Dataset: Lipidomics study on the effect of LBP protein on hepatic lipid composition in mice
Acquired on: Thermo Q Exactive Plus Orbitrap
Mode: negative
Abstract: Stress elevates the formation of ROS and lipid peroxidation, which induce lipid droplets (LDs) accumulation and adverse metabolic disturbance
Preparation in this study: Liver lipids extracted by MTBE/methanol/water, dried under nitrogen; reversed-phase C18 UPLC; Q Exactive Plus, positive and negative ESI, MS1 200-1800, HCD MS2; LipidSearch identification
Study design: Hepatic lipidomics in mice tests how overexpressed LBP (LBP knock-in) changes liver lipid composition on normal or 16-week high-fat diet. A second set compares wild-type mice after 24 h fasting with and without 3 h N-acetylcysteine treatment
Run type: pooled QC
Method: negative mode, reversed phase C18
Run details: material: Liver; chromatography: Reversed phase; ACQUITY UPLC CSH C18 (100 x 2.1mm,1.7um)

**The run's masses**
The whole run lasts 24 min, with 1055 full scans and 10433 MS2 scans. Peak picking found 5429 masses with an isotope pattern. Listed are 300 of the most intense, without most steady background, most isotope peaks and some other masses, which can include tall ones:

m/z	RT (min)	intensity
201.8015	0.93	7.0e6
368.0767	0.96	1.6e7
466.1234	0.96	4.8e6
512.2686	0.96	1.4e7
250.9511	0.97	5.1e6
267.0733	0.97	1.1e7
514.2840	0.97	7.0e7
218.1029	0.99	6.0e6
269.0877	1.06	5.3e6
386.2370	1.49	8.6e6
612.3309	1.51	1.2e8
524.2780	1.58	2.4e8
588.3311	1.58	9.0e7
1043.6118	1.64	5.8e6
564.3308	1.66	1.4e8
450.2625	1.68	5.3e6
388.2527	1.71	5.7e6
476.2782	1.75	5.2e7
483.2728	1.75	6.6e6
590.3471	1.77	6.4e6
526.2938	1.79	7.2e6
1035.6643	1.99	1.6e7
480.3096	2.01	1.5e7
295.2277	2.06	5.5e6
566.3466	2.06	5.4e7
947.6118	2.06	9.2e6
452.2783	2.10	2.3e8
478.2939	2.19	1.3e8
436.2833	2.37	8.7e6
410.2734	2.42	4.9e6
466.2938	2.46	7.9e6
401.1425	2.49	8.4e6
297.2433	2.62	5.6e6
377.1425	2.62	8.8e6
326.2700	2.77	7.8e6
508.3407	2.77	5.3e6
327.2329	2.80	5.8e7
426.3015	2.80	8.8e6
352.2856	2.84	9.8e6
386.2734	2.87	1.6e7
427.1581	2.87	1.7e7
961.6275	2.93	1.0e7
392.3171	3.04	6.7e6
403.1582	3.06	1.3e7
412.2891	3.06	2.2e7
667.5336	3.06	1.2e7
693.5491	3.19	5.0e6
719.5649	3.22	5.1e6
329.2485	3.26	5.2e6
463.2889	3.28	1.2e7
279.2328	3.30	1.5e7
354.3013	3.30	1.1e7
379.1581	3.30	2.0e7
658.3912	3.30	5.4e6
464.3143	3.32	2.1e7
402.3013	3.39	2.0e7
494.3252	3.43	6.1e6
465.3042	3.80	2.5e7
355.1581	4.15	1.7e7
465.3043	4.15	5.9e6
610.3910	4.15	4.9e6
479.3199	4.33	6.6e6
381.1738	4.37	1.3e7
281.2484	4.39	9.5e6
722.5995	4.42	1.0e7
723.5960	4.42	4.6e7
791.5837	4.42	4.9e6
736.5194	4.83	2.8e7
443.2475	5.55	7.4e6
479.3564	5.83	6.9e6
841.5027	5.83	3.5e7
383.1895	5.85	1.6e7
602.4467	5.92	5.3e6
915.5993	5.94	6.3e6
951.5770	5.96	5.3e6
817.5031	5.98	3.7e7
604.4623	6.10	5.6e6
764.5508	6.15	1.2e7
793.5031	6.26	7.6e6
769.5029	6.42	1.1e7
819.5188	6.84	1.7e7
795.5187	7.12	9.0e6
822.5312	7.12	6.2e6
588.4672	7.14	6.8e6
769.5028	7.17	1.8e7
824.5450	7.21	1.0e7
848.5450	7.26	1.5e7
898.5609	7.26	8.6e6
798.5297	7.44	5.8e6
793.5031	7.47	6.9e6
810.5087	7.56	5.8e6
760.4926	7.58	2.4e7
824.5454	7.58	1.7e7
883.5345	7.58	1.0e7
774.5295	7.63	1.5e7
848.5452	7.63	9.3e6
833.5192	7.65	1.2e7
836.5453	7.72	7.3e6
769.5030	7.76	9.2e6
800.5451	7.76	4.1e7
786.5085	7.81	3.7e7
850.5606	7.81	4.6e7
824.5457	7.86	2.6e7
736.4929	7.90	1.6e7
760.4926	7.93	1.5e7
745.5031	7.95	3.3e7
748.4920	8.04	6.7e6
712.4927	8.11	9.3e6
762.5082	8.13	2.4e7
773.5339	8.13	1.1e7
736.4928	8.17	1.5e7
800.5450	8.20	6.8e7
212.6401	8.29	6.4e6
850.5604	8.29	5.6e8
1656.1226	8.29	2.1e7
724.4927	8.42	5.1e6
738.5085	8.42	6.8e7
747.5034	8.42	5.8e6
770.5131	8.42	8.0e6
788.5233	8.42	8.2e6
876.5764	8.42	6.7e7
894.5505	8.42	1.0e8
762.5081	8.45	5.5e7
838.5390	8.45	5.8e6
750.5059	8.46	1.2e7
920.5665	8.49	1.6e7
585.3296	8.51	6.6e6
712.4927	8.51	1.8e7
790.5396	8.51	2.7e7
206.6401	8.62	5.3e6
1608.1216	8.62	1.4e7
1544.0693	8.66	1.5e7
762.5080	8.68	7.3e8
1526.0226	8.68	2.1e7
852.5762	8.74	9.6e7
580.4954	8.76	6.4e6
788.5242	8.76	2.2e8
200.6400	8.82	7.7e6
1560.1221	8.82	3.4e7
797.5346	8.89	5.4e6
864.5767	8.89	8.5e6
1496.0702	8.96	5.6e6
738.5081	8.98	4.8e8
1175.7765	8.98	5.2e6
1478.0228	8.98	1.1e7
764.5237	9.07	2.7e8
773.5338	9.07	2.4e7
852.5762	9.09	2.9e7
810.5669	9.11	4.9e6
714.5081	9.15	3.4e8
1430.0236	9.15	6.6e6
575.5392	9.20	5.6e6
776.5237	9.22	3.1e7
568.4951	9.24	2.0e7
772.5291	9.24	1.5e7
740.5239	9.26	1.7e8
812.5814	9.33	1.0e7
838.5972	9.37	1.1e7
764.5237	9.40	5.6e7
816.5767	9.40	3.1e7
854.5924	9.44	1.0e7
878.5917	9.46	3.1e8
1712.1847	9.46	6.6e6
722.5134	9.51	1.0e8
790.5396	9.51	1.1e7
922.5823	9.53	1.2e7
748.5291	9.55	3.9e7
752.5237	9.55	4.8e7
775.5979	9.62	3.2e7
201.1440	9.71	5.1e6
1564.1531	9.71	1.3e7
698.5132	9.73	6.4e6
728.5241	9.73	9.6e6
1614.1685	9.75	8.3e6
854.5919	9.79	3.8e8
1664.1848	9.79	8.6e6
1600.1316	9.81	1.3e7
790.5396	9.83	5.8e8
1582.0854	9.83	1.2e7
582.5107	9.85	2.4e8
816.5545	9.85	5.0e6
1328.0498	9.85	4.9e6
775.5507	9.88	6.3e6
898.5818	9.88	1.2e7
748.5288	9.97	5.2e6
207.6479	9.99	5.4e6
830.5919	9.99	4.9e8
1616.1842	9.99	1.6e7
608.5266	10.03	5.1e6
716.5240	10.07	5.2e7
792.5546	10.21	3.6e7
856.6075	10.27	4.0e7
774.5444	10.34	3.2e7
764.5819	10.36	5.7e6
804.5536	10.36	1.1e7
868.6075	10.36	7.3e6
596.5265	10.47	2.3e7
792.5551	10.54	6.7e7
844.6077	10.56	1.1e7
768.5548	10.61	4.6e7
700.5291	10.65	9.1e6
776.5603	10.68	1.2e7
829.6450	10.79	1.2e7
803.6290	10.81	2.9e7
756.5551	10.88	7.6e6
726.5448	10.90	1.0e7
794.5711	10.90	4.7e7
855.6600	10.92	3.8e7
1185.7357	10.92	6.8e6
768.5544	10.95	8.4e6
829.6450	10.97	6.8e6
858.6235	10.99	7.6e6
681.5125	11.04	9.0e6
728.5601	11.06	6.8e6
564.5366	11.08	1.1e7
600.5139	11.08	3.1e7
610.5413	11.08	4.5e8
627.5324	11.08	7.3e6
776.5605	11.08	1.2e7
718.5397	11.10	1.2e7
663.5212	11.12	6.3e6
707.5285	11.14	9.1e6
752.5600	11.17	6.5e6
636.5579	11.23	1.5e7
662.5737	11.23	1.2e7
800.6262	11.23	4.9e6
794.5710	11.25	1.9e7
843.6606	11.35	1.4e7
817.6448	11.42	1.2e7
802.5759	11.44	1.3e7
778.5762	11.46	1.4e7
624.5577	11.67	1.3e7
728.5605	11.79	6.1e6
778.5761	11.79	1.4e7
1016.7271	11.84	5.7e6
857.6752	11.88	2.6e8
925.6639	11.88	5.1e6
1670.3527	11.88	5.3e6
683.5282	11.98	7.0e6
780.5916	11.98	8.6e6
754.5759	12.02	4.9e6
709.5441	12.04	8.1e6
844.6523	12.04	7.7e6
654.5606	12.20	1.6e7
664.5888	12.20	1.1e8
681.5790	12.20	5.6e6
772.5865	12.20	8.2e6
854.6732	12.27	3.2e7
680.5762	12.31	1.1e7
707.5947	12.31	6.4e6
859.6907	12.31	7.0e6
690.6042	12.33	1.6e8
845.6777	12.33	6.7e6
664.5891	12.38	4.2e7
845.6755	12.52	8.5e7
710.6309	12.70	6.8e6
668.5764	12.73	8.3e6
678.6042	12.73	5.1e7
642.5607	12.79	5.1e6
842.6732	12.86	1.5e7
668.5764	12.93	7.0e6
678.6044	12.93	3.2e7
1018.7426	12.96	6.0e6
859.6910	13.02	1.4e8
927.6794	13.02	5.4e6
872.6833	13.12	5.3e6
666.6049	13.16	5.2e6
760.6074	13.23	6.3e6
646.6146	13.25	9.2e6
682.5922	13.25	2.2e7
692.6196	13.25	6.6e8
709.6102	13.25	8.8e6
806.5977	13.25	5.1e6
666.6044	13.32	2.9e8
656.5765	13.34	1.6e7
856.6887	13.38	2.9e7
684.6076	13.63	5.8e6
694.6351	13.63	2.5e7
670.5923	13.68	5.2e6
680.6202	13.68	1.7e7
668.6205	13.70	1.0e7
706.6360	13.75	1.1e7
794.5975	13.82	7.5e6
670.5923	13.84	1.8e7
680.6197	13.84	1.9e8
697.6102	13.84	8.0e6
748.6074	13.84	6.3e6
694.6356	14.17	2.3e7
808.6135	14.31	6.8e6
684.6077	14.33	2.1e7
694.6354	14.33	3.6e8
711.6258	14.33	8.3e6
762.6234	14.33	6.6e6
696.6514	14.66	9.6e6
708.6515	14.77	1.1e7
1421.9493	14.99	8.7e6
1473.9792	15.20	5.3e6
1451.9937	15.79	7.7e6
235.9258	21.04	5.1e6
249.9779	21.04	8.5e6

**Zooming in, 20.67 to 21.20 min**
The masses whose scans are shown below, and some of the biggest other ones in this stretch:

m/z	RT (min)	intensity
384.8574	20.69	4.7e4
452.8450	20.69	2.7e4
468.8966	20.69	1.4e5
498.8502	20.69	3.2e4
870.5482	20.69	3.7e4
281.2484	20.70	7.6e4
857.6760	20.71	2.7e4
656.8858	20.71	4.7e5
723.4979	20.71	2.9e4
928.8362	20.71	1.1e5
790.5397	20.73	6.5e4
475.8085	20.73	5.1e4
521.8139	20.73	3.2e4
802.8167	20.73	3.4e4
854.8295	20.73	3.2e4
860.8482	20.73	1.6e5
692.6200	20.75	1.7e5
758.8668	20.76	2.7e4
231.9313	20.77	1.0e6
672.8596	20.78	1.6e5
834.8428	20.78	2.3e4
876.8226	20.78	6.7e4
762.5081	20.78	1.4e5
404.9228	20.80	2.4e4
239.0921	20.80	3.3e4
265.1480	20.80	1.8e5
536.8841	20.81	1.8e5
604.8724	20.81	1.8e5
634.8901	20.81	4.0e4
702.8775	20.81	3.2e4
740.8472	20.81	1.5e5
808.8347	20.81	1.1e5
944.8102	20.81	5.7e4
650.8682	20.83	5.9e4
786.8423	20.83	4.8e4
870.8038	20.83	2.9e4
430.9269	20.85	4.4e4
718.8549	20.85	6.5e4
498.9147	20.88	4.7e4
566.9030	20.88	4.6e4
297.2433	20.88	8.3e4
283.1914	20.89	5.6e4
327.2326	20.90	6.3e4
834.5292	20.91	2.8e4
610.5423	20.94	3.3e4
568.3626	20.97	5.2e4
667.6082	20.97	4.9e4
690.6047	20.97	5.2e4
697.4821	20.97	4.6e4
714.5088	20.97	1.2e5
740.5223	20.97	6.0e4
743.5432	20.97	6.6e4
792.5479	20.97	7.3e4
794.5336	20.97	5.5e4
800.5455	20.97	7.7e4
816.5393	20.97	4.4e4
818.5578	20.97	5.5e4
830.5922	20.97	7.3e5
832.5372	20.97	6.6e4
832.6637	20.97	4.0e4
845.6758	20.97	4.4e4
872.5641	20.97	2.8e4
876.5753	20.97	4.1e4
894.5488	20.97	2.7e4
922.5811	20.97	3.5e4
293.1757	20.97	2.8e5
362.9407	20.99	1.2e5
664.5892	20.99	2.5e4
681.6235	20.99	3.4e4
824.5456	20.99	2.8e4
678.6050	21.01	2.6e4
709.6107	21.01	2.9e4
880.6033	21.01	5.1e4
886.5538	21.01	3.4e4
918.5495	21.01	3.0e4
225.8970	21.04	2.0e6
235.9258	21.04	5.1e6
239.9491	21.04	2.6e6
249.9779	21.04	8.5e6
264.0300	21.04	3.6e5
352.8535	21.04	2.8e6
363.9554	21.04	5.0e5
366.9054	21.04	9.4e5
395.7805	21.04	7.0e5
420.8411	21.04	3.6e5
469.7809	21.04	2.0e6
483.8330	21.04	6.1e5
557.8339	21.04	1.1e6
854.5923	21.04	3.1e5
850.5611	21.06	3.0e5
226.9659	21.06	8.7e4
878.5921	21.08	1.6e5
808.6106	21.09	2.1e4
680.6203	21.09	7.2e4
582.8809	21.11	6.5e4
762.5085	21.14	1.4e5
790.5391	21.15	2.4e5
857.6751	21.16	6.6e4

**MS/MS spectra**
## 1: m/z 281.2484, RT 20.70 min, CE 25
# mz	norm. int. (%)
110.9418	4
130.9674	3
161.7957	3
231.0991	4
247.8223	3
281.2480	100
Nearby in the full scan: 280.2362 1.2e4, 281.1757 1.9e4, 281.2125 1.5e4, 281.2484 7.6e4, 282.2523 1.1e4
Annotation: The ion is C18H33O2-. May be an in-source fragment.

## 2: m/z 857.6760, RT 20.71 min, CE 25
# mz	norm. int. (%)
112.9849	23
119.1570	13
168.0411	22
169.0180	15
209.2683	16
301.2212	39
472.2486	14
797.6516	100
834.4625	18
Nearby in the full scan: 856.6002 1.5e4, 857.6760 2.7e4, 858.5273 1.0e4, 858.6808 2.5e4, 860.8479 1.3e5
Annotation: The ion is C48H94N2O8P-. A better scan would help confirm this.

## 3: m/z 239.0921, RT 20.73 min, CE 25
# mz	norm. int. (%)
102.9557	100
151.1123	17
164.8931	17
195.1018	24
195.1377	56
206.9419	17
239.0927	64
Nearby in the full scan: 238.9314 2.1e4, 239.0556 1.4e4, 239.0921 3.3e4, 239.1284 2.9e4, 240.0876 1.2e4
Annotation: Not annotated. The spectrum may be mixed.

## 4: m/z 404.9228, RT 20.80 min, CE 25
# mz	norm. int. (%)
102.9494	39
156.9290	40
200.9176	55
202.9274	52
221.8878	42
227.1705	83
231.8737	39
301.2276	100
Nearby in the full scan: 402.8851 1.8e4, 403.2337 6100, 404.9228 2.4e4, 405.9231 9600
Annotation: Likely inorganic or metal-containing ion.

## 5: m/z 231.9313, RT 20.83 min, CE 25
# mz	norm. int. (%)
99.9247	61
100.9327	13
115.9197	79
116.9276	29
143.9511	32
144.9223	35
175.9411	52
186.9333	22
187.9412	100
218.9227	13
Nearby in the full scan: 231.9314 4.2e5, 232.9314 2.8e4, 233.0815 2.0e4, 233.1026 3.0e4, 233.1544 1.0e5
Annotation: Likely inorganic or metal-containing ion.

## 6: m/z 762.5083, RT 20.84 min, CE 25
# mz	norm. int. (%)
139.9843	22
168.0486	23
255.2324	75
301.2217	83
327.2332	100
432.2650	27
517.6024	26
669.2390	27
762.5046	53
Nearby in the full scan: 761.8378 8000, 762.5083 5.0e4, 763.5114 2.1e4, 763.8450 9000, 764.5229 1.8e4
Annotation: Likely formula C43H74NO8P ([M-H]-, ion C43H73NO8P-). Likely class: Glycerophospholipids.
Annotated peaks: 762.5046 C43H73NO8P- (precursor) | 327.2332 C22H31O2- | 255.2324 C16H31O2-

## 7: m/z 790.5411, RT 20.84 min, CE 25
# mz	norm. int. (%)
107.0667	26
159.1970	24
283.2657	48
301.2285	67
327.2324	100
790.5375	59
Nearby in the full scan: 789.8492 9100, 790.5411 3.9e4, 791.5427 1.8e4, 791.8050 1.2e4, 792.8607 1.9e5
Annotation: The ion is C45H77NO8P-. A better scan would help confirm this.

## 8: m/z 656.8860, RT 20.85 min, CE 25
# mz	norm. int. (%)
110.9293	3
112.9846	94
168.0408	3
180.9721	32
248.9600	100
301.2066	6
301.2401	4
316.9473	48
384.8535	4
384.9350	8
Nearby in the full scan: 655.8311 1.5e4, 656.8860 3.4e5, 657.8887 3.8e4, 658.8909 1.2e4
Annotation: Likely inorganic or metal-containing ion.

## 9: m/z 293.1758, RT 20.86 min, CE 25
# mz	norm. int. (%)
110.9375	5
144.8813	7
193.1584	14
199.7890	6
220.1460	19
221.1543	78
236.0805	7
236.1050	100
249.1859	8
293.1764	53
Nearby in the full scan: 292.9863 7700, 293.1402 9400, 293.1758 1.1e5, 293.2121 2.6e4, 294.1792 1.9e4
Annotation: Likely formula C17H26O4 ([M-H]-, ion C17H25O4-).
Annotated peaks: 293.1764 C17H25O4- (precursor) | 249.1859 C16H25O2- (loss of CO2) | 236.1050 C13H16O4-• | 221.1543 C14H21O2- (loss of C3H4O2) | 220.1460 C14H20O2-•
Structure candidates for C17H26O4 [M-H]-, most likely first: CC(C)(C)C1=CC(O)(CCC(=O)O)C=C(C(C)(C)C)C1=O 0.36 | CCOC(=O)C1=CC(O)(C(C)(C)C)C(=O)C(C(C)(C)C)=C1 0.04 | (3,5-ditert-butyl-4-hydroxyphenyl) 3-hydroxypropanoate, CC(C)(C)c1cc(OC(=O)CCO)cc(C(C)(C)C)c1O 0.04 | none of these 0.56

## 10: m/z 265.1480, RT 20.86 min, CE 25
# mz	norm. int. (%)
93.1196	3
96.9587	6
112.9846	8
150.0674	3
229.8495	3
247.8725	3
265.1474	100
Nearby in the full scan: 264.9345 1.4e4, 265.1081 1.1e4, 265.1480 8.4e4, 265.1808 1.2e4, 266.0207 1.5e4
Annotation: Ion formula probably C12H25O4S-. A better scan would help confirm this.

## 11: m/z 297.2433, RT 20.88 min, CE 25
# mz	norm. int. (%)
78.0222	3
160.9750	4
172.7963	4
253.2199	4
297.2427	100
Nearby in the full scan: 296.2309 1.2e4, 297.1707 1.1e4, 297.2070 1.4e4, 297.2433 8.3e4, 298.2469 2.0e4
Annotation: The ion is C18H33O3-. A better scan would help confirm this.

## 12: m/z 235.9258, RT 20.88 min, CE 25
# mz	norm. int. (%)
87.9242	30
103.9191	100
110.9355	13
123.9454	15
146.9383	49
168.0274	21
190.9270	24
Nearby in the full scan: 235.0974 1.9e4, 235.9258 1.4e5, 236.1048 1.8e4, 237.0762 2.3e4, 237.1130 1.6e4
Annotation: Likely inorganic or metal-containing ion.

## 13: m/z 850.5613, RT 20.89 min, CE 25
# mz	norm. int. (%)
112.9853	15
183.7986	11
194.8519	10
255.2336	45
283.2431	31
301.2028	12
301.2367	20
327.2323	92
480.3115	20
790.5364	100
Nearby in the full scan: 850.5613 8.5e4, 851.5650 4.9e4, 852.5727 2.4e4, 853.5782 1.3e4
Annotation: [M+HCOO]- of PC 16:0_22:6, C46H80NO8P (rule-based lipid annotation).
Annotated peaks: 790.5364 C45H77NO8P- (loss of C2H4O2) | 480.3115 C30H42NO4- | 327.2323 C22H31O2- | 301.2028 C16H29O5- | 283.2431 C21H31- | 255.2336 C16H31O2-

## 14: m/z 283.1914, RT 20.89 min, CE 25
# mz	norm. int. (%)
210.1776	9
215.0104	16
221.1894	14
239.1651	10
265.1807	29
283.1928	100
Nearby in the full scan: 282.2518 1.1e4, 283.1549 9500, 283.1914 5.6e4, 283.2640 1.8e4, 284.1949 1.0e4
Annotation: Likely formula C16H28O4 ([M-H]-, ion C16H27O4-).

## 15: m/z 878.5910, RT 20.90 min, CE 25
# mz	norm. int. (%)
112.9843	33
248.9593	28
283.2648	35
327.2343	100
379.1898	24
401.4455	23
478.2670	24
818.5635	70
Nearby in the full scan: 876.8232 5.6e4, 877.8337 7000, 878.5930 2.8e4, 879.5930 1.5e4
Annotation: The ion is C49H85NO10P-.

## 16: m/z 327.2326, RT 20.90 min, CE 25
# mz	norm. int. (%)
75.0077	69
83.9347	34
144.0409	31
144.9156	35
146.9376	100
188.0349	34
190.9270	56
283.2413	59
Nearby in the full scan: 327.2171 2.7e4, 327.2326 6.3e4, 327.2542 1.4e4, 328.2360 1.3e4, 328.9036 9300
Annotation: Ion formula probably C22H31O2-. A better scan would help confirm this. Some main peaks are unassigned, so the spectrum may be mixed. The spectrum may be mixed.

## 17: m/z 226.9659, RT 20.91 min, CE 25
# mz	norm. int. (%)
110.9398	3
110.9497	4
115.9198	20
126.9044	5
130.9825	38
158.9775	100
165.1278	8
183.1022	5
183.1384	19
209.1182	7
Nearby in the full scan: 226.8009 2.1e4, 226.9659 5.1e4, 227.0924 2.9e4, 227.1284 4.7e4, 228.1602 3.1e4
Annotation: Likely inorganic or metal-containing ion. The spectrum may be mixed.

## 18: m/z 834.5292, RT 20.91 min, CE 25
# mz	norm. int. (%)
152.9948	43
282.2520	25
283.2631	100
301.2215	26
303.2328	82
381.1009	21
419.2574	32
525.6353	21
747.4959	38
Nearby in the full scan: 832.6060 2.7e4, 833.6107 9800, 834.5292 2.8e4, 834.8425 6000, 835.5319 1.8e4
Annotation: The ion is C46H77NO10P-.
Annotated peaks: 747.4959 C43H72O8P- (loss of C3H5NO2) | 419.2574 C21H40O6P- | 303.2328 C20H31O2- | 283.2631 C18H35O2- | 152.9948 C3H6O5P-

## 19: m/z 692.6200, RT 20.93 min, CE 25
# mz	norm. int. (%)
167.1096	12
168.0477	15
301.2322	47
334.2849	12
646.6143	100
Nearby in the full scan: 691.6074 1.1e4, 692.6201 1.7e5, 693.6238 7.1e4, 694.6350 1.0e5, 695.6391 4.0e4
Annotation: The ion is C43H82NO5-. Likely class: Sphingolipids.
Annotated peaks: 646.6143 C42H80NO3- (loss of CH2O2)

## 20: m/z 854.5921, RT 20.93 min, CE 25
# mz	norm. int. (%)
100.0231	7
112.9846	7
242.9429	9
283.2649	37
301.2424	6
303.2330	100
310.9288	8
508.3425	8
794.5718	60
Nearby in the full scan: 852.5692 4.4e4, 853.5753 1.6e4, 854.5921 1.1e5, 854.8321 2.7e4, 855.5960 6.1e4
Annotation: PC 18:0_20:4, C46H84NO8P, [M+HCOO]-; phosphatidylcholine by its class-specific fragments.
Annotated peaks: 794.5718 C45H81NO8P- (loss of C2H4O2) | 303.2330 C20H31O2- | 283.2649 C18H35O2-

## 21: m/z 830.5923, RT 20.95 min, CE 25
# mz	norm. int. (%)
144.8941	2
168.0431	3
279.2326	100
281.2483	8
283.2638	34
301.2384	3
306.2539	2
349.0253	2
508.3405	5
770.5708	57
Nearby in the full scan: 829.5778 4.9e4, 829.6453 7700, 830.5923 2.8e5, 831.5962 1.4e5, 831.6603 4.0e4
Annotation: PC 18:0_18:2, C44H84NO8P, [M+HCOO]-; phosphatidylcholine by its class-specific fragments.
Annotated peaks: 770.5708 C43H81NO8P- (loss of C2H4O2) | 508.3405 C25H51NO7P- | 283.2638 C18H35O2- | 281.2483 C18H33O2- | 279.2326 C18H31O2-

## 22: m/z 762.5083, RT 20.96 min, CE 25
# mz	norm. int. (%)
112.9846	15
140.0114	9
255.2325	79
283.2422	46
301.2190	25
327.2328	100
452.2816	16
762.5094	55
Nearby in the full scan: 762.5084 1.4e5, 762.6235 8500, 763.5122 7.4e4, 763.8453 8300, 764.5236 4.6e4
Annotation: The fragments point to phosphatidylethanolamine: PE 16:0_22:6, C43H74NO8P, [M-H]-. Chain lengths come from the fragments; sn-positions and double-bond positions are open.
Annotated peaks: 762.5094 C43H73NO8P- (precursor) | 327.2328 C22H31O2- | 283.2422 C21H31- | 255.2325 C16H31O2- | 140.0114 C2H7NO4P-

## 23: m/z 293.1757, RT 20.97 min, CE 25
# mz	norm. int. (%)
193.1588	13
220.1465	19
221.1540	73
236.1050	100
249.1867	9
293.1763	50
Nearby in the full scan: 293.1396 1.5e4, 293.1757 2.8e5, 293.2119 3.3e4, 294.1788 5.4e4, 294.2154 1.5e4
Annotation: Likely formula C17H26O4 ([M-H]-, ion C17H25O4-).
Annotated peaks: 293.1763 C17H25O4- (precursor) | 249.1867 C16H25O2- (loss of CO2) | 236.1050 C13H16O4-• | 221.1540 C14H21O2- (loss of C3H4O2) | 220.1465 C14H20O2-• | 193.1588 C13H21O-
Structure candidates for C17H26O4 [M-H]-, most likely first: CC(C)(C)C1=CC(O)(CCC(=O)O)C=C(C(C)(C)C)C1=O 0.36 | CCOC(=O)C1=CC(O)(C(C)(C)C)C(=O)C(C(C)(C)C)=C1 0.04 | (3,5-ditert-butyl-4-hydroxyphenyl) 3-hydroxypropanoate, CC(C)(C)c1cc(OC(=O)CCO)cc(C(C)(C)C)c1O 0.04 | none of these 0.56

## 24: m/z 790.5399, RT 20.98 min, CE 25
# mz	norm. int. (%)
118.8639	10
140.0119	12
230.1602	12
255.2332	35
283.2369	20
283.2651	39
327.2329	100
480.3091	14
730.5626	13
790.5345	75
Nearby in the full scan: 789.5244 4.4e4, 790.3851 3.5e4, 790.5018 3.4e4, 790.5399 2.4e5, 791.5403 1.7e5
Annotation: Fragments are those of a phosphatidylethanolamine. Mass fits PE 18:0_22:6, C45H78NO8P, as [M-H]-. Double-bond positions are not determined.
Annotated peaks: 790.5345 C45H77NO8P- (precursor) | 480.3091 C23H47NO7P- | 327.2329 C22H31O2- | 255.2332 C16H31O2- | 140.0119 C2H7NO4P-

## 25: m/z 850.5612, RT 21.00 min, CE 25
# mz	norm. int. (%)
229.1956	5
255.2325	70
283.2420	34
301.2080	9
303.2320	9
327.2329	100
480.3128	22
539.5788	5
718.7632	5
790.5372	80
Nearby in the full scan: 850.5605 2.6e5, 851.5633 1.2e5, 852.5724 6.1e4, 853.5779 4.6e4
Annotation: Lipid: PC 16:0_22:6 (C46H80NO8P, [M+HCOO]-).
Annotated peaks: 790.5372 C45H77NO8P- (loss of C2H4O2) | 480.3128 C30H42NO4- | 327.2329 C22H31O2- | 303.2320 C20H31O2- | 283.2420 C21H31- | 255.2325 C16H31O2- | 229.1956 C17H25-

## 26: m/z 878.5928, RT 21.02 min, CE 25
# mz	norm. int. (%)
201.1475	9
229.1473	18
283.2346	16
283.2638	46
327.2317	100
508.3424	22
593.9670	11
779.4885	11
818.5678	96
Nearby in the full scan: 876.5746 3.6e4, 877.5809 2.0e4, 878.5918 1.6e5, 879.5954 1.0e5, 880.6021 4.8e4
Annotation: [M+HCOO]- of PC 18:0_22:6, C48H84NO8P (rule-based lipid annotation).
Annotated peaks: 818.5678 C47H81NO8P- (loss of C2H4O2) | 508.3424 C32H46NO4- | 327.2317 C22H31O2- | 283.2638 C18H35O2- | 229.1473 C15H19NO-•

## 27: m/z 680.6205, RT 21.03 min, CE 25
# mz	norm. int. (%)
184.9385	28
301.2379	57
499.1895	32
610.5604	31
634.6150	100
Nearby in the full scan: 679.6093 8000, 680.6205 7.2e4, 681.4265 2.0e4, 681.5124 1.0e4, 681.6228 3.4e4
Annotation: The ion is C42H82NO5-. Likely class: Sphingolipids.
Annotated peaks: 634.6150 C41H80NO3- (loss of CH2O2) | 301.2379 C17H33O4-

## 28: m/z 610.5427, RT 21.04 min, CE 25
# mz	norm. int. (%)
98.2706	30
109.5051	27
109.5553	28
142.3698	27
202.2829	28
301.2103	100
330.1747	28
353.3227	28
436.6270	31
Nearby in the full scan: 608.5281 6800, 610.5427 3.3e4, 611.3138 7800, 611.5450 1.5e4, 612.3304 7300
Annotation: The ion is C37H72NO5-. A better scan would help confirm this. Some main peaks are unassigned, so the spectrum may be mixed.

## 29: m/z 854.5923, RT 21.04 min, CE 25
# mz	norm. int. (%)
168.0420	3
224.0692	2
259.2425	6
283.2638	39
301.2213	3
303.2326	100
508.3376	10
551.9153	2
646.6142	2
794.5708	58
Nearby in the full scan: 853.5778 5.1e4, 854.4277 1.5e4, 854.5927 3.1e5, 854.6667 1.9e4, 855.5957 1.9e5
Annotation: [M+HCOO]- of PC 18:0_20:4, C46H84NO8P (rule-based lipid annotation).
Annotated peaks: 794.5708 C45H81NO8P- (loss of C2H4O2) | 303.2326 C20H31O2- | 283.2638 C18H35O2- | 259.2425 C19H31-

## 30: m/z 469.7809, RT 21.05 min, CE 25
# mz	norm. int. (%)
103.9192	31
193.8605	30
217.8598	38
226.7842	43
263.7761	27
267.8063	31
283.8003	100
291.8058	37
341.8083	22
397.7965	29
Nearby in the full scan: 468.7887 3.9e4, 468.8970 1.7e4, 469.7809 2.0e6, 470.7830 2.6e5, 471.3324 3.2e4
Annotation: Likely inorganic or metal-containing ion.

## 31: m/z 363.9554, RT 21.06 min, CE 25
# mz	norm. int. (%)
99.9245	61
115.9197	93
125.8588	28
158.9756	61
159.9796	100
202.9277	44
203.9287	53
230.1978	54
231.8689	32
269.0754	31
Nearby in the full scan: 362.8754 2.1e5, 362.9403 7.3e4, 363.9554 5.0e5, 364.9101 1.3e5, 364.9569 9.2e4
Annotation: Likely inorganic or metal-containing ion.

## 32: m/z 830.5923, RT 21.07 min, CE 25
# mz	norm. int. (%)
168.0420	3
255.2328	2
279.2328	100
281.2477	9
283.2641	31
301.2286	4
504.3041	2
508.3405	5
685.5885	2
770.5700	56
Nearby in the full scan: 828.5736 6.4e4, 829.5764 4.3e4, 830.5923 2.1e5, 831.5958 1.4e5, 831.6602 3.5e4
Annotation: Fragments are those of a phosphatidylcholine. Mass fits PC 18:0_18:2, C44H84NO8P, as [M+HCOO]-.
Annotated peaks: 770.5700 C43H81NO8P- (loss of C2H4O2) | 508.3405 C25H51NO7P- | 283.2641 C18H35O2- | 281.2477 C18H33O2- | 279.2328 C18H31O2-

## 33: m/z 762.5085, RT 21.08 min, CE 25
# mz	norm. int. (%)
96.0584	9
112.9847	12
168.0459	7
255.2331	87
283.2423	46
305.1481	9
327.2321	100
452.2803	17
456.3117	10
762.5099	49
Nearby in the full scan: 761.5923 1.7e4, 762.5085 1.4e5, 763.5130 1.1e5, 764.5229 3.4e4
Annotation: Lipid PE 38:6 (C43H74NO8P, [M-H]-); chains and positions are not fixed.
Annotated peaks: 762.5099 C43H73NO8P- (precursor) | 456.3117 C28H42NO4- | 452.2803 C28H38NO4- | 327.2321 C22H31O2- | 283.2423 C21H31- | 255.2331 C16H31O2- | 168.0459 C11H6NO-

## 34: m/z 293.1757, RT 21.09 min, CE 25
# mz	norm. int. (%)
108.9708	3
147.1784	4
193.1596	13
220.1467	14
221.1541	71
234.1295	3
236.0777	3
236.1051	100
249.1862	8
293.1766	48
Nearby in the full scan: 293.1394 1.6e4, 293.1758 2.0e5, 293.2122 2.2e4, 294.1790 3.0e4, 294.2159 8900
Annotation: The ion is C17H25O4-.
Annotated peaks: 293.1766 C17H25O4- (precursor) | 249.1862 C16H25O2- (loss of CO2) | 236.1051 C13H16O4-• | 221.1541 C14H21O2- (loss of C3H4O2) | 220.1467 C14H20O2-• | 193.1596 C13H21O-

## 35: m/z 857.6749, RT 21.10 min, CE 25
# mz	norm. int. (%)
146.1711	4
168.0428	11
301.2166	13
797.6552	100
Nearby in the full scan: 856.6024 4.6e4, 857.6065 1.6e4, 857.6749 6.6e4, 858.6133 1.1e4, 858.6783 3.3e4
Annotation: The ion is C48H94N2O8P-. Likely class: Sphingolipids.
Annotated peaks: 797.6552 C46H90N2O6P- (loss of C2H4O2) | 301.2166 C20H29O2- | 168.0428 C4H11NO4P-

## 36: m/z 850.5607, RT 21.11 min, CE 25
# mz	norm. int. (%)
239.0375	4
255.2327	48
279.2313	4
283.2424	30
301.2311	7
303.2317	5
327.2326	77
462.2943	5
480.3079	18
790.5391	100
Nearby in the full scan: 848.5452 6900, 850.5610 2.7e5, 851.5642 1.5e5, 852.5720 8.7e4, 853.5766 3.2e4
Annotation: phosphatidylcholine; PC 16:0_22:6; C46H80NO8P; [M+HCOO]-.
Annotated peaks: 790.5391 C45H77NO8P- (loss of C2H4O2) | 480.3079 C23H47NO7P- | 327.2326 C22H31O2- | 303.2317 C20H31O2- | 283.2424 C21H31- | 255.2327 C16H31O2-

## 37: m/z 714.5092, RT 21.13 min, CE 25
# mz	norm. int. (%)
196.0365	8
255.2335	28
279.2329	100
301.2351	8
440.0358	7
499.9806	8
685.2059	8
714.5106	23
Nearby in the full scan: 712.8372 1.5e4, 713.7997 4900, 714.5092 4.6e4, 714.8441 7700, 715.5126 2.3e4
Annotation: Level 3: PE 16:0_18:2 | C39H74NO8P | [M-H]-.
Annotated peaks: 714.5106 C39H73NO8P- (precursor) | 279.2329 C18H31O2- | 255.2335 C16H31O2-

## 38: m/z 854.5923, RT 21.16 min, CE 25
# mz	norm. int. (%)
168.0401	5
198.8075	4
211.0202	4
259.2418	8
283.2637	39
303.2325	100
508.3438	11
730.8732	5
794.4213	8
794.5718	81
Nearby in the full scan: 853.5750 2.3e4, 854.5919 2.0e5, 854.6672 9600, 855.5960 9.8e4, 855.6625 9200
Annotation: Lipid: PC 18:0_20:4 (C46H84NO8P, [M+HCOO]-).
Annotated peaks: 794.5718 C45H81NO8P- (loss of C2H4O2) | 303.2325 C20H31O2- | 283.2637 C18H35O2-

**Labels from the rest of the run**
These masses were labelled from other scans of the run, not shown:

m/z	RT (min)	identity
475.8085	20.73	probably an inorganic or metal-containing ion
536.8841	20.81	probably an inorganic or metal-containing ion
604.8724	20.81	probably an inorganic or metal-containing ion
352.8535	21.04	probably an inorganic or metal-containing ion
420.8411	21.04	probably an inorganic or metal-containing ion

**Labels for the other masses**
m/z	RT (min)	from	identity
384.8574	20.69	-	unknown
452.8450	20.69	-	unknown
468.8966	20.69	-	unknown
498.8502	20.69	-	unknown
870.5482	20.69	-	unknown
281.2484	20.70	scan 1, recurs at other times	probably C18H33O2- (perhaps background, or a peak's tail)
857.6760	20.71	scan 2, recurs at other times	probably C48H94N2O8P- (perhaps background, or a peak's tail)
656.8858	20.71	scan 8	probably an inorganic or metal-containing ion
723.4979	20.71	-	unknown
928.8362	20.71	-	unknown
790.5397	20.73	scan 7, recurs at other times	probably C45H77NO8P- (perhaps background, or a peak's tail)
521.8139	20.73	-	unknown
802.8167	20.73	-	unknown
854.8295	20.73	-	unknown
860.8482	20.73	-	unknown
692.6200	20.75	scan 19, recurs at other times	C43H82NO5- (perhaps background, or a peak's tail)
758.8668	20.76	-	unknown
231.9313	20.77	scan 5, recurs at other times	probably an inorganic or metal-containing ion (perhaps background, or a peak's tail)
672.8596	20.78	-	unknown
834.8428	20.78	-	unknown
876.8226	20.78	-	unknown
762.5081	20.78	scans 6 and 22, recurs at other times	PE 16:0_22:6, C43H74NO8P [M-H]- (perhaps background, or a peak's tail)
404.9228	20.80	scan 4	probably an inorganic or metal-containing ion
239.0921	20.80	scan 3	unknown
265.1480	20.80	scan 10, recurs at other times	tentatively C12H25O4S- (perhaps background, or a peak's tail)
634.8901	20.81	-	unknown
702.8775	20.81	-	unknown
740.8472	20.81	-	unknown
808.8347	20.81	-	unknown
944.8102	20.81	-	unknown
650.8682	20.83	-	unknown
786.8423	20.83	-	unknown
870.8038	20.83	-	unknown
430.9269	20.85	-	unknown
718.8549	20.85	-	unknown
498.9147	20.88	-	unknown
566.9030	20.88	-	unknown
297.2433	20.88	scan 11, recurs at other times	probably C18H33O3- (perhaps background, or a peak's tail)
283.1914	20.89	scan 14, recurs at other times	probably C16H28O4 [M-H]- (perhaps background, or a peak's tail)
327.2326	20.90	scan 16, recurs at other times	tentatively C22H31O2- (the spectrum may be mixed) (perhaps background, or a peak's tail)
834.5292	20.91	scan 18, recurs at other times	C46H77NO10P- (perhaps background, or a peak's tail)
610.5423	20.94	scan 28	probably C37H72NO5- (the spectrum may be mixed)
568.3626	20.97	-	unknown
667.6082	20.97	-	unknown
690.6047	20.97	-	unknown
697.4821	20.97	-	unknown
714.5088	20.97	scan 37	PE 16:0_18:2, C39H74NO8P [M-H]-
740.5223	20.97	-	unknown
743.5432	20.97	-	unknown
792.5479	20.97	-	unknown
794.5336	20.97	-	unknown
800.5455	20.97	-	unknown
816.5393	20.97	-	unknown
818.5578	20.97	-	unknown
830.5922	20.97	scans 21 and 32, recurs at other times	PC 18:0_18:2, C44H84NO8P [M+HCOO]- (perhaps background, or a peak's tail)
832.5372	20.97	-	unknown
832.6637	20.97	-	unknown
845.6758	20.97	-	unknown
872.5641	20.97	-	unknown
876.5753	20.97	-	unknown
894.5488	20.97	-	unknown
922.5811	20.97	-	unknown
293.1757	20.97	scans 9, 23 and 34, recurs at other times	probably C17H26O4 [M-H]- (perhaps background, or a peak's tail)
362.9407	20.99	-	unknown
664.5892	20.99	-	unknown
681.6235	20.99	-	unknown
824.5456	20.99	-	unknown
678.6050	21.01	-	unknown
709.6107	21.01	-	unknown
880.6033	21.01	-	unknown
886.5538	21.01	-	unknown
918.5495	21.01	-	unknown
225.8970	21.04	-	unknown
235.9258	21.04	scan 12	probably an inorganic or metal-containing ion
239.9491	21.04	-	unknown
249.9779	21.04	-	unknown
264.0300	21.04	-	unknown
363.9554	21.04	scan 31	probably an inorganic or metal-containing ion
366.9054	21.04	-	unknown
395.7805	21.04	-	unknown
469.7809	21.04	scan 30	probably an inorganic or metal-containing ion
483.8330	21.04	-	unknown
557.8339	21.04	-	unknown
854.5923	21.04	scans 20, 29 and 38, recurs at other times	PC 18:0_20:4, C46H84NO8P [M+HCOO]- (perhaps background, or a peak's tail)
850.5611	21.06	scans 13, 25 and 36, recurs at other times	PC 16:0_22:6, C46H80NO8P [M+HCOO]- (perhaps background, or a peak's tail)
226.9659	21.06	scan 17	probably an inorganic or metal-containing ion
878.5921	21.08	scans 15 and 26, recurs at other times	PC 18:0_22:6, C48H84NO8P [M+HCOO]- (perhaps background, or a peak's tail)
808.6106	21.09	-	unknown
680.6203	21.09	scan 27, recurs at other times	C42H82NO5- (perhaps background, or a peak's tail)
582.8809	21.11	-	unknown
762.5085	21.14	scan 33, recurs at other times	PE 38:6, C43H74NO8P [M-H]- (perhaps background, or a peak's tail)
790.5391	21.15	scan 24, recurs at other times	PE 18:0_22:6, C45H78NO8P [M-H]- (perhaps background, or a peak's tail)
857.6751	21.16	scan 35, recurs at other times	C48H94N2O8P- (perhaps background, or a peak's tail)